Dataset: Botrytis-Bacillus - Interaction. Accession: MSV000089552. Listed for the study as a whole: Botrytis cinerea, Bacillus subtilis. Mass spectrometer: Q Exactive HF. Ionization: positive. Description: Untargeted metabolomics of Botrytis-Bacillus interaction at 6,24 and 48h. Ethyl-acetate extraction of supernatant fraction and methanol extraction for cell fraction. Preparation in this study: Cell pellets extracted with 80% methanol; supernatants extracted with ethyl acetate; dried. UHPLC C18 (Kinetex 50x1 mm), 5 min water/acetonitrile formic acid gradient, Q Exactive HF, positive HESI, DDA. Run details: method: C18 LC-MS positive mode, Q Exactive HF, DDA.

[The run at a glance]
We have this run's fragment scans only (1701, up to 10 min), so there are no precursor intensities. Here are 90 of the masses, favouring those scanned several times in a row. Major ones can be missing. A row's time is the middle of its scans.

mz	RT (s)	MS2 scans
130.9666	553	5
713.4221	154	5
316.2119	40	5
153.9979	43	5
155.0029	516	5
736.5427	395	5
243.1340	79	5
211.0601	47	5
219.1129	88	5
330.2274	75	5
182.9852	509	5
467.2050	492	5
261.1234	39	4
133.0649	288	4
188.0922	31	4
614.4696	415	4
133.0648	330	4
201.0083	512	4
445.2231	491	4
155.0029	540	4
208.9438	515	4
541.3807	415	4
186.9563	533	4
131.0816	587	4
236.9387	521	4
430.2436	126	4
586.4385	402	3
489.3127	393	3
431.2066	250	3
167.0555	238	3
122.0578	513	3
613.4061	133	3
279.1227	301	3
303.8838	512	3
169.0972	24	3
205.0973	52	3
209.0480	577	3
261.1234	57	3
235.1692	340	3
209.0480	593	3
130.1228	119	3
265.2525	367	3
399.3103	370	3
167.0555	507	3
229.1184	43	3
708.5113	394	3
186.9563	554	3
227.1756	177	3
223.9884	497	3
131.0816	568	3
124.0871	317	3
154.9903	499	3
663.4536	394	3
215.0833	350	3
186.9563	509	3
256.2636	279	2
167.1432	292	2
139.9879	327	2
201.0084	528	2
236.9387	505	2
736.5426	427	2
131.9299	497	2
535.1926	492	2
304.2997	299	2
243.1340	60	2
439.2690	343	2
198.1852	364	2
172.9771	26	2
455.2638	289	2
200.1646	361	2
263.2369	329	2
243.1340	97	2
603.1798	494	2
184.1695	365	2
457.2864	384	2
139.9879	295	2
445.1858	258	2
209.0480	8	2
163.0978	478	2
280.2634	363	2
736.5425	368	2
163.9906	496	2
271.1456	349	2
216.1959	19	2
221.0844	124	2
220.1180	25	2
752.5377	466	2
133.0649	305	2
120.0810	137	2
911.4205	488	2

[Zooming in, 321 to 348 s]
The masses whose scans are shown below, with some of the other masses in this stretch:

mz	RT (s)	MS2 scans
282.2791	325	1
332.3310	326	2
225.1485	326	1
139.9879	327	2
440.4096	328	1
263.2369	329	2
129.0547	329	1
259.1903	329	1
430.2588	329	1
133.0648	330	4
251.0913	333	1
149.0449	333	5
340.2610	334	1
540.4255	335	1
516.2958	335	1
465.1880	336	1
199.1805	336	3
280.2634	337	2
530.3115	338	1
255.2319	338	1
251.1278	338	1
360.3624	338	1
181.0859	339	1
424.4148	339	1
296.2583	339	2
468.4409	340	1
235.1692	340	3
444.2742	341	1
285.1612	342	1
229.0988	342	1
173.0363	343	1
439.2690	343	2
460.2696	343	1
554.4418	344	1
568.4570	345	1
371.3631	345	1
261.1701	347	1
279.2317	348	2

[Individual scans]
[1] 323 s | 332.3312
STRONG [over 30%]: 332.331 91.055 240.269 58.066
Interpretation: [M]+ of C23H42N: Benzyl-dimethyl-tetradecylammonium, CCCCCCCCCCCCCC[N+](C)(C)Cc1ccccc1, or an isomer much like it. Estimated probability 0.97. Class: Benzene and substituted derivatives.
Peak formulas, by exact mass:
  58.066 C3H8N+
  91.055 C7H7+
  240.269 C16H34N+ (C7H8 lost)
  332.331 precursor

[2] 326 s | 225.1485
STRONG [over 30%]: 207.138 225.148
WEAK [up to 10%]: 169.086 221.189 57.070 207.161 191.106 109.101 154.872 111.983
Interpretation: Ion C13H21O3+, likely [M+H]+ of C13H20O3; structure open. Estimated probability 0.79.
Peak formulas, by exact mass:
  57.070 C4H9+ (C9H12O3 lost)
  169.086 C9H13O3+ (C4H8 lost)
  207.138 C13H19O2+ (H2O lost)
  225.148 precursor
Chance of each structure for C13H20O3 [M+H]+:
  CC(C)CC(O)=C1C(=O)CC(C)(C)CC1=O: 0.07
  CC1C=CC2(O)C(C)(C)CC(=O)CC2(C)O1: 0.03
  something else: 0.90

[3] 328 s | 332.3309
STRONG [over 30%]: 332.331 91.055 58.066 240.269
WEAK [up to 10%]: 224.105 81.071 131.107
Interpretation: [M]+ of C23H42N: Benzyl-dimethyl-tetradecylammonium, CCCCCCCCCCCCCC[N+](C)(C)Cc1ccccc1, or an isomer much like it. Estimated probability 0.96. Class: Benzene and substituted derivatives.
Peak formulas, by exact mass:
  58.066 C3H8N+
  91.055 C7H7+
  240.269 C16H34N+ (C7H8 lost)
  332.331 precursor

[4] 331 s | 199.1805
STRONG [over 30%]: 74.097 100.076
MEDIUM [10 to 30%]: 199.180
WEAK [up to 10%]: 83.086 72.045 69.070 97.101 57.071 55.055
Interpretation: Ion C11H23N2O+, likely [M+H]+ of C11H22N2O; structure open. Estimated probability 0.96. Class: Organic carbonic acids and derivatives.
Peak formulas, by exact mass:
  72.045 C3H6NO+ (C8H17N lost)
  74.097 C4H12N+ (C7H11NO lost)
  83.086 C6H11+ (C5H12N2O lost)
  100.076 C5H10NO+ (C6H13N lost)
  199.180 precursor
Chance of each structure for C11H22N2O [M+H]+:
  3-cyclohexyl-1,1-diethylurea, CCN(CC)C(=O)NC1CCCCC1: 0.20
  something else: 0.80

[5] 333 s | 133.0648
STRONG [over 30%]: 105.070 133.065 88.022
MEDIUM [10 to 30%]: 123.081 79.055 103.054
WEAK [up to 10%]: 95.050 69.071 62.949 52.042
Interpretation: Composition C9H9O+; not identified further. Estimated probability 1.00.
Peak formulas, by exact mass:
  79.055 C6H7+ (C3H2O lost)
  95.050 C6H7O+ (C3H2 lost)
  103.054 C8H7+ (CH2O lost)
  105.070 C8H9+ (CO lost)
  133.065 precursor

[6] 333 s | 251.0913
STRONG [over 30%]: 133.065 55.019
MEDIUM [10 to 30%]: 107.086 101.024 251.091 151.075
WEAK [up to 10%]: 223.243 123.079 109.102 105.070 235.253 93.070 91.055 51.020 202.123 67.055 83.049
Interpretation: Composition C13H15O5+; not identified further. Estimated probability 0.97.
Peak formulas, by exact mass:
  55.019 C3H3O+ (C10H12O4 lost)
  101.024 C4H5O3+ (C9H10O2 lost)
  107.086 C8H11+ (C5H4O5 lost)
  133.065 C9H9O+ (C4H6O4 lost)
  151.075 C9H11O2+ (C4H4O3 lost)
  251.091 precursor

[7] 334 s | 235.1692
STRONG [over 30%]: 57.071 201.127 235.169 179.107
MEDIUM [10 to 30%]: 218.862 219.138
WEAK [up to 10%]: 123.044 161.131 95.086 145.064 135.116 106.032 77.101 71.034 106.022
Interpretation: Ion C15H23O2+, likely [M+H]+ of C15H22O2; structure open. Estimated probability 0.88.
Peak formulas, by exact mass:
  57.071 C4H9+ (C11H14O2 lost)
  123.044 C7H7O2+ (C8H16 lost)
  179.107 C11H15O2+ (C4H8 lost)
  201.127 C14H17O+
  219.138 C14H19O2+ (CH4 lost)
  235.169 precursor
Chance of each structure for C15H22O2 [M+H]+:
  3,5-Ditert-butyl-4-hydroxybenzaldehyde, CC(C)(C)c1cc(C=O)cc(C(C)(C)C)c1O: 0.33
  Petasol, C=C(C)C1CC2(C)C(=CC1=O)CCC(O)C2C: 0.13
  3,5-Di-tert-butylsalicylaldehyde, CC(C)(C)c1cc(C=O)c(O)c(C(C)(C)C)c1: 0.08
  something else: 0.46

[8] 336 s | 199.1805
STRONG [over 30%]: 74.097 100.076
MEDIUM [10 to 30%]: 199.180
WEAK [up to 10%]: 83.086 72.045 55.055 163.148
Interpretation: Ion C11H23N2O+, likely [M+H]+ of C11H22N2O; structure open. Estimated probability 0.96. Class: Organic carbonic acids and derivatives.
Peak formulas, by exact mass:
  72.045 C3H6NO+ (C8H17N lost)
  74.097 C4H12N+ (C7H11NO lost)
  83.086 C6H11+ (C5H12N2O lost)
  100.076 C5H10NO+ (C6H13N lost)
  199.180 precursor
Chance of each structure for C11H22N2O [M+H]+:
  3-cyclohexyl-1,1-diethylurea, CCN(CC)C(=O)NC1CCCCC1: 0.20
  something else: 0.80

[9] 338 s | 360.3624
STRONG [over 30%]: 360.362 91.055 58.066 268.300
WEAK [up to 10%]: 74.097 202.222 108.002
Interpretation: [M]+ of C25H46N: Cetalkonium, CCCCCCCCCCCCCCCC[N+](C)(C)Cc1ccccc1, or an isomer much like it. Estimated probability 0.97. Class: Benzene and substituted derivatives.
Peak formulas, by exact mass:
  58.066 C3H8N+
  91.055 C7H7+
  268.300 C18H38N+ (C7H8 lost)
  360.362 precursor

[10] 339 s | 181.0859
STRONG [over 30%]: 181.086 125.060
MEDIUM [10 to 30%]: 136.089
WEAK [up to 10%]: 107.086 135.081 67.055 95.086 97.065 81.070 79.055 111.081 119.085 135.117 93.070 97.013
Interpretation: Composition C10H13O3+; not identified further. Possibly formed in the source. Estimated probability 1.00.
Peak formulas, by exact mass:
  67.055 C5H7+ (C5H6O3 lost)
  79.055 C6H7+ (C4H6O3 lost)
  81.070 C6H9+ (C4H4O3 lost)
  93.070 C7H9+ (C3H4O3 lost)
  95.086 C7H11+ (C3H2O3 lost)
  97.065 C6H9O+ (C4H4O2 lost)
  107.086 C8H11+ (C2H2O3 lost)
  111.081 C7H11O+ (C3H2O2 lost)
  119.085 C9H11+ (CH2O3 lost)
  125.060 C7H9O2+ (C3H4O lost)
  135.081 C9H11O+ (CH2O2 lost)
  136.089 C9H12O+•
  181.086 precursor

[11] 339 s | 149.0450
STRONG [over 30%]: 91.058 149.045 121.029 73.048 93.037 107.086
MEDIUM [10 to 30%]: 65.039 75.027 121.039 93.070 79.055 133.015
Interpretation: Low-mass fragments fit 79.055 C6H7+. Formula: undetermined. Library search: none.

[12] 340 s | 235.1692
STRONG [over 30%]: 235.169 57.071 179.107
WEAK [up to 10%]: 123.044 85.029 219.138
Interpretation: [M+H]+ of C15H22O2, probably 3,5-Ditert-butyl-4-hydroxybenzaldehyde, CC(C)(C)c1cc(C=O)cc(C(C)(C)C)c1O. Estimated probability 0.88.
Peak formulas, by exact mass:
  57.071 C4H9+ (C11H14O2 lost)
  123.044 C7H7O2+ (C8H16 lost)
  179.107 C11H15O2+ (C4H8 lost)
  235.169 precursor
Chance of each structure for C15H22O2 [M+H]+:
  3,5-Ditert-butyl-4-hydroxybenzaldehyde, CC(C)(C)c1cc(C=O)cc(C(C)(C)C)c1O: 0.88
  3,5-Di-tert-butylsalicylaldehyde, CC(C)(C)c1cc(C=O)c(O)c(C(C)(C)C)c1: 0.06
  something else: 0.06

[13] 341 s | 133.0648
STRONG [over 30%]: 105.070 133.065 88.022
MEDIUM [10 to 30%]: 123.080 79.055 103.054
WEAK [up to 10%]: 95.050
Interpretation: Composition C9H9O+; not identified further. Possibly formed in the source. Estimated probability 1.00.
Peak formulas, by exact mass:
  79.055 C6H7+ (C3H2O lost)
  95.050 C6H7O+ (C3H2 lost)
  103.054 C8H7+ (CH2O lost)
  105.070 C8H9+ (CO lost)
  133.065 precursor

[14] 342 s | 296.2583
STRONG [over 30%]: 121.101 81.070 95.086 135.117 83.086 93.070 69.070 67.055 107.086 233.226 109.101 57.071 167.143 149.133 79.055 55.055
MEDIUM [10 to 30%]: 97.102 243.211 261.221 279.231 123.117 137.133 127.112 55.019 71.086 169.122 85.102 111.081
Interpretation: Composition C18H34NO2+; not identified further. Estimated probability 1.00.
Peak formulas, by exact mass:
  55.019 C3H3O+
  55.055 C4H7+
  57.071 C4H9+
  67.055 C5H7+
  69.070 C5H9+
  71.086 C5H11+
  79.055 C6H7+
  81.070 C6H9+
  83.086 C6H11+
  85.102 C6H13+
  93.070 C7H9+
  95.086 C7H11+
  97.102 C7H13+ (C11H21NO2 lost)
  107.086 C8H11+ (C10H23NO2 lost)
  109.101 C8H13+ (C10H21NO2 lost)
  111.081 C7H11O+ (C11H23NO lost)
  121.101 C9H13+ (C9H21NO2 lost)
  123.117 C9H15+ (C9H19NO2 lost)
  127.112 C8H15O+ (C10H19NO lost)
  135.117 C10H15+ (C8H19NO2 lost)
  137.133 C10H17+ (C8H17NO2 lost)
  149.133 C11H17+ (C7H17NO2 lost)
  167.143 C11H19O+ (C7H15NO lost)
  169.122 C10H17O2+ (C8H17N lost)
  233.226 C17H29+ (CH5NO2 lost)
  243.211 C18H27+ (2 H2O + NH3 lost)
  261.221 C18H29O+ (H2O + NH3 lost)

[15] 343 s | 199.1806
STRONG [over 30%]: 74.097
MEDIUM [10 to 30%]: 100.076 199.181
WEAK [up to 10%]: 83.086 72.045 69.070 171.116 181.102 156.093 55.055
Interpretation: Ion C11H23N2O+, likely [M+H]+ of C11H22N2O; structure open. Estimated probability 0.96. Class: Organic carbonic acids and derivatives.
Peak formulas, by exact mass:
  72.045 C3H6NO+ (C8H17N lost)
  74.097 C4H12N+ (C7H11NO lost)
  83.086 C6H11+ (C5H12N2O lost)
  100.076 C5H10NO+ (C6H13N lost)
  199.181 precursor
Chance of each structure for C11H22N2O [M+H]+:
  3-cyclohexyl-1,1-diethylurea, CCN(CC)C(=O)NC1CCCCC1: 0.20
  something else: 0.80

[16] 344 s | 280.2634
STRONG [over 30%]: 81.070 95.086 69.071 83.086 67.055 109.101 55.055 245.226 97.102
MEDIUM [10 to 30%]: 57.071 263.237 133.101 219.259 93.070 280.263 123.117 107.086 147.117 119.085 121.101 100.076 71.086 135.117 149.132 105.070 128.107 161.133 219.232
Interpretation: Composition C18H34NO+; not identified further. Estimated probability 1.00. Class: Fatty Acyls.
Peak formulas, by exact mass:
  55.055 C4H7+
  57.071 C4H9+
  67.055 C5H7+
  69.071 C5H9+
  71.086 C5H11+
  81.070 C6H9+ (C12H25NO lost)
  83.086 C6H11+ (C12H23NO lost)
  93.070 C7H9+ (C11H25NO lost)
  95.086 C7H11+ (C11H23NO lost)
  97.102 C7H13+ (C11H21NO lost)
  100.076 C5H10NO+ (C13H24 lost)
  105.070 C8H9+
  107.086 C8H11+ (C10H23NO lost)
  109.101 C8H13+ (C10H21NO lost)
  119.085 C9H11+
  121.101 C9H13+ (C9H21NO lost)
  123.117 C9H15+ (C9H19NO lost)
  128.107 C7H14NO+ (C11H20 lost)
  133.101 C10H13+
  135.117 C10H15+ (C8H19NO lost)
  147.117 C11H15+
  149.132 C11H17+ (C7H17NO lost)
  245.226 C18H29+ (H2O + NH3 lost)
  263.237 C18H31O+ (NH3 lost)
  280.263 precursor

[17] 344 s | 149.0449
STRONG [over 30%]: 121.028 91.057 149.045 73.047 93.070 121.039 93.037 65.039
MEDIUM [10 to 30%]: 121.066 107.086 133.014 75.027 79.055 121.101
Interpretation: Low-mass fragments fit 79.055 C6H7+. Formula: undetermined. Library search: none.

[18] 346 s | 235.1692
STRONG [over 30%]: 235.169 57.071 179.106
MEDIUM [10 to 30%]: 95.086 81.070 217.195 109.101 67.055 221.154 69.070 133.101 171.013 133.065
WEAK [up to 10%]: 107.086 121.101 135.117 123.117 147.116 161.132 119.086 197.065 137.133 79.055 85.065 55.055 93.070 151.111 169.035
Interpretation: Ion C15H23O2+, likely [M+H]+ of C15H22O2; structure open. Estimated probability 0.96.
Peak formulas, by exact mass:
  55.055 C4H7+ (C11H16O2 lost)
  57.071 C4H9+ (C11H14O2 lost)
  67.055 C5H7+ (C10H16O2 lost)
  69.070 C5H9+ (C10H14O2 lost)
  79.055 C6H7+ (C9H16O2 lost)
  81.070 C6H9+ (C9H14O2 lost)
  85.065 C5H9O+ (C10H14O lost)
  93.070 C7H9+ (C8H14O2 lost)
  95.086 C7H11+ (C8H12O2 lost)
  107.086 C8H11+ (C7H12O2 lost)
  109.101 C8H13+ (C7H10O2 lost)
  119.086 C9H11+ (C6H12O2 lost)
  121.101 C9H13+ (C6H10O2 lost)
  123.117 C9H15+ (C6H8O2 lost)
  133.065 C9H9O+ (C6H14O lost)
  133.101 C10H13+ (C5H10O2 lost)
  135.117 C10H15+ (C5H8O2 lost)
  137.133 C10H17+ (C5H6O2 lost)
  161.132 C12H17+ (C3H6O2 lost)
  179.106 C11H15O2+ (C4H8 lost)
  221.154 C14H21O2+ (CH2 lost)
  235.169 precursor
Chance of each structure for C15H22O2 [M+H]+:
  3,5-Ditert-butyl-4-hydroxybenzaldehyde, CC(C)(C)c1cc(C=O)cc(C(C)(C)C)c1O: 0.22
  3,5-Di-tert-butylsalicylaldehyde, CC(C)(C)c1cc(C=O)c(O)c(C(C)(C)C)c1: 0.13
  3,5-Di-tert-butylbenzoic acid, CC(C)(C)c1cc(C(=O)O)cc(C(C)(C)C)c1: 0.04
  something else: 0.61

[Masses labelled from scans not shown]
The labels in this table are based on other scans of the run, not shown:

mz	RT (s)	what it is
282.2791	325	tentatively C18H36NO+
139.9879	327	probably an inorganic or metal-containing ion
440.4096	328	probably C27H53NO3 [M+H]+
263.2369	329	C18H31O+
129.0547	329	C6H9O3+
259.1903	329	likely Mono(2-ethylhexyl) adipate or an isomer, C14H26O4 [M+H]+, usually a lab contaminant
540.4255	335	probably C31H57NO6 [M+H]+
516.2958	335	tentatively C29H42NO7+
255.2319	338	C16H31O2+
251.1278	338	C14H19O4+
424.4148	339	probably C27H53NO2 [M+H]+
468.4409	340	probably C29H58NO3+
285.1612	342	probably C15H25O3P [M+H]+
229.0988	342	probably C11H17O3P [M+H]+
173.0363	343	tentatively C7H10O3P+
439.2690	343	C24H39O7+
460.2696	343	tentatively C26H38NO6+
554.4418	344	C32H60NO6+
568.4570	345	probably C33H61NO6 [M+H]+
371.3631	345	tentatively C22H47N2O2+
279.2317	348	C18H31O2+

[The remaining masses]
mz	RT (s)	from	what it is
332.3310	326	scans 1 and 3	Benzyl-dimethyl-tetradecylammonium or an isomer, C23H42N [M]+, usually a lab contaminant
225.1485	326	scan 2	probably C13H20O3 [M+H]+
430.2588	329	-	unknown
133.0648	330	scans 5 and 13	C9H9O+
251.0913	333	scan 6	C13H15O5+
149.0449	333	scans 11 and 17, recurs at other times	unknown (perhaps background, or a peak's tail)
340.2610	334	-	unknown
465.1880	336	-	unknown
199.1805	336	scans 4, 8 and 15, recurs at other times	probably C11H22N2O [M+H]+ (perhaps background, or a peak's tail)
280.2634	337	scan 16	C18H34NO+
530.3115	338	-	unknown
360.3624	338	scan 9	Cetalkonium or an isomer, C25H46N [M]+, usually a lab contaminant
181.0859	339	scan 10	C10H13O3+
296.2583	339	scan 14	C18H34NO2+
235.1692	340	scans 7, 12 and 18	likely 3,5-Ditert-butyl-4-hydroxybenzaldehyde, C15H22O2 [M+H]+, usually a lab contaminant
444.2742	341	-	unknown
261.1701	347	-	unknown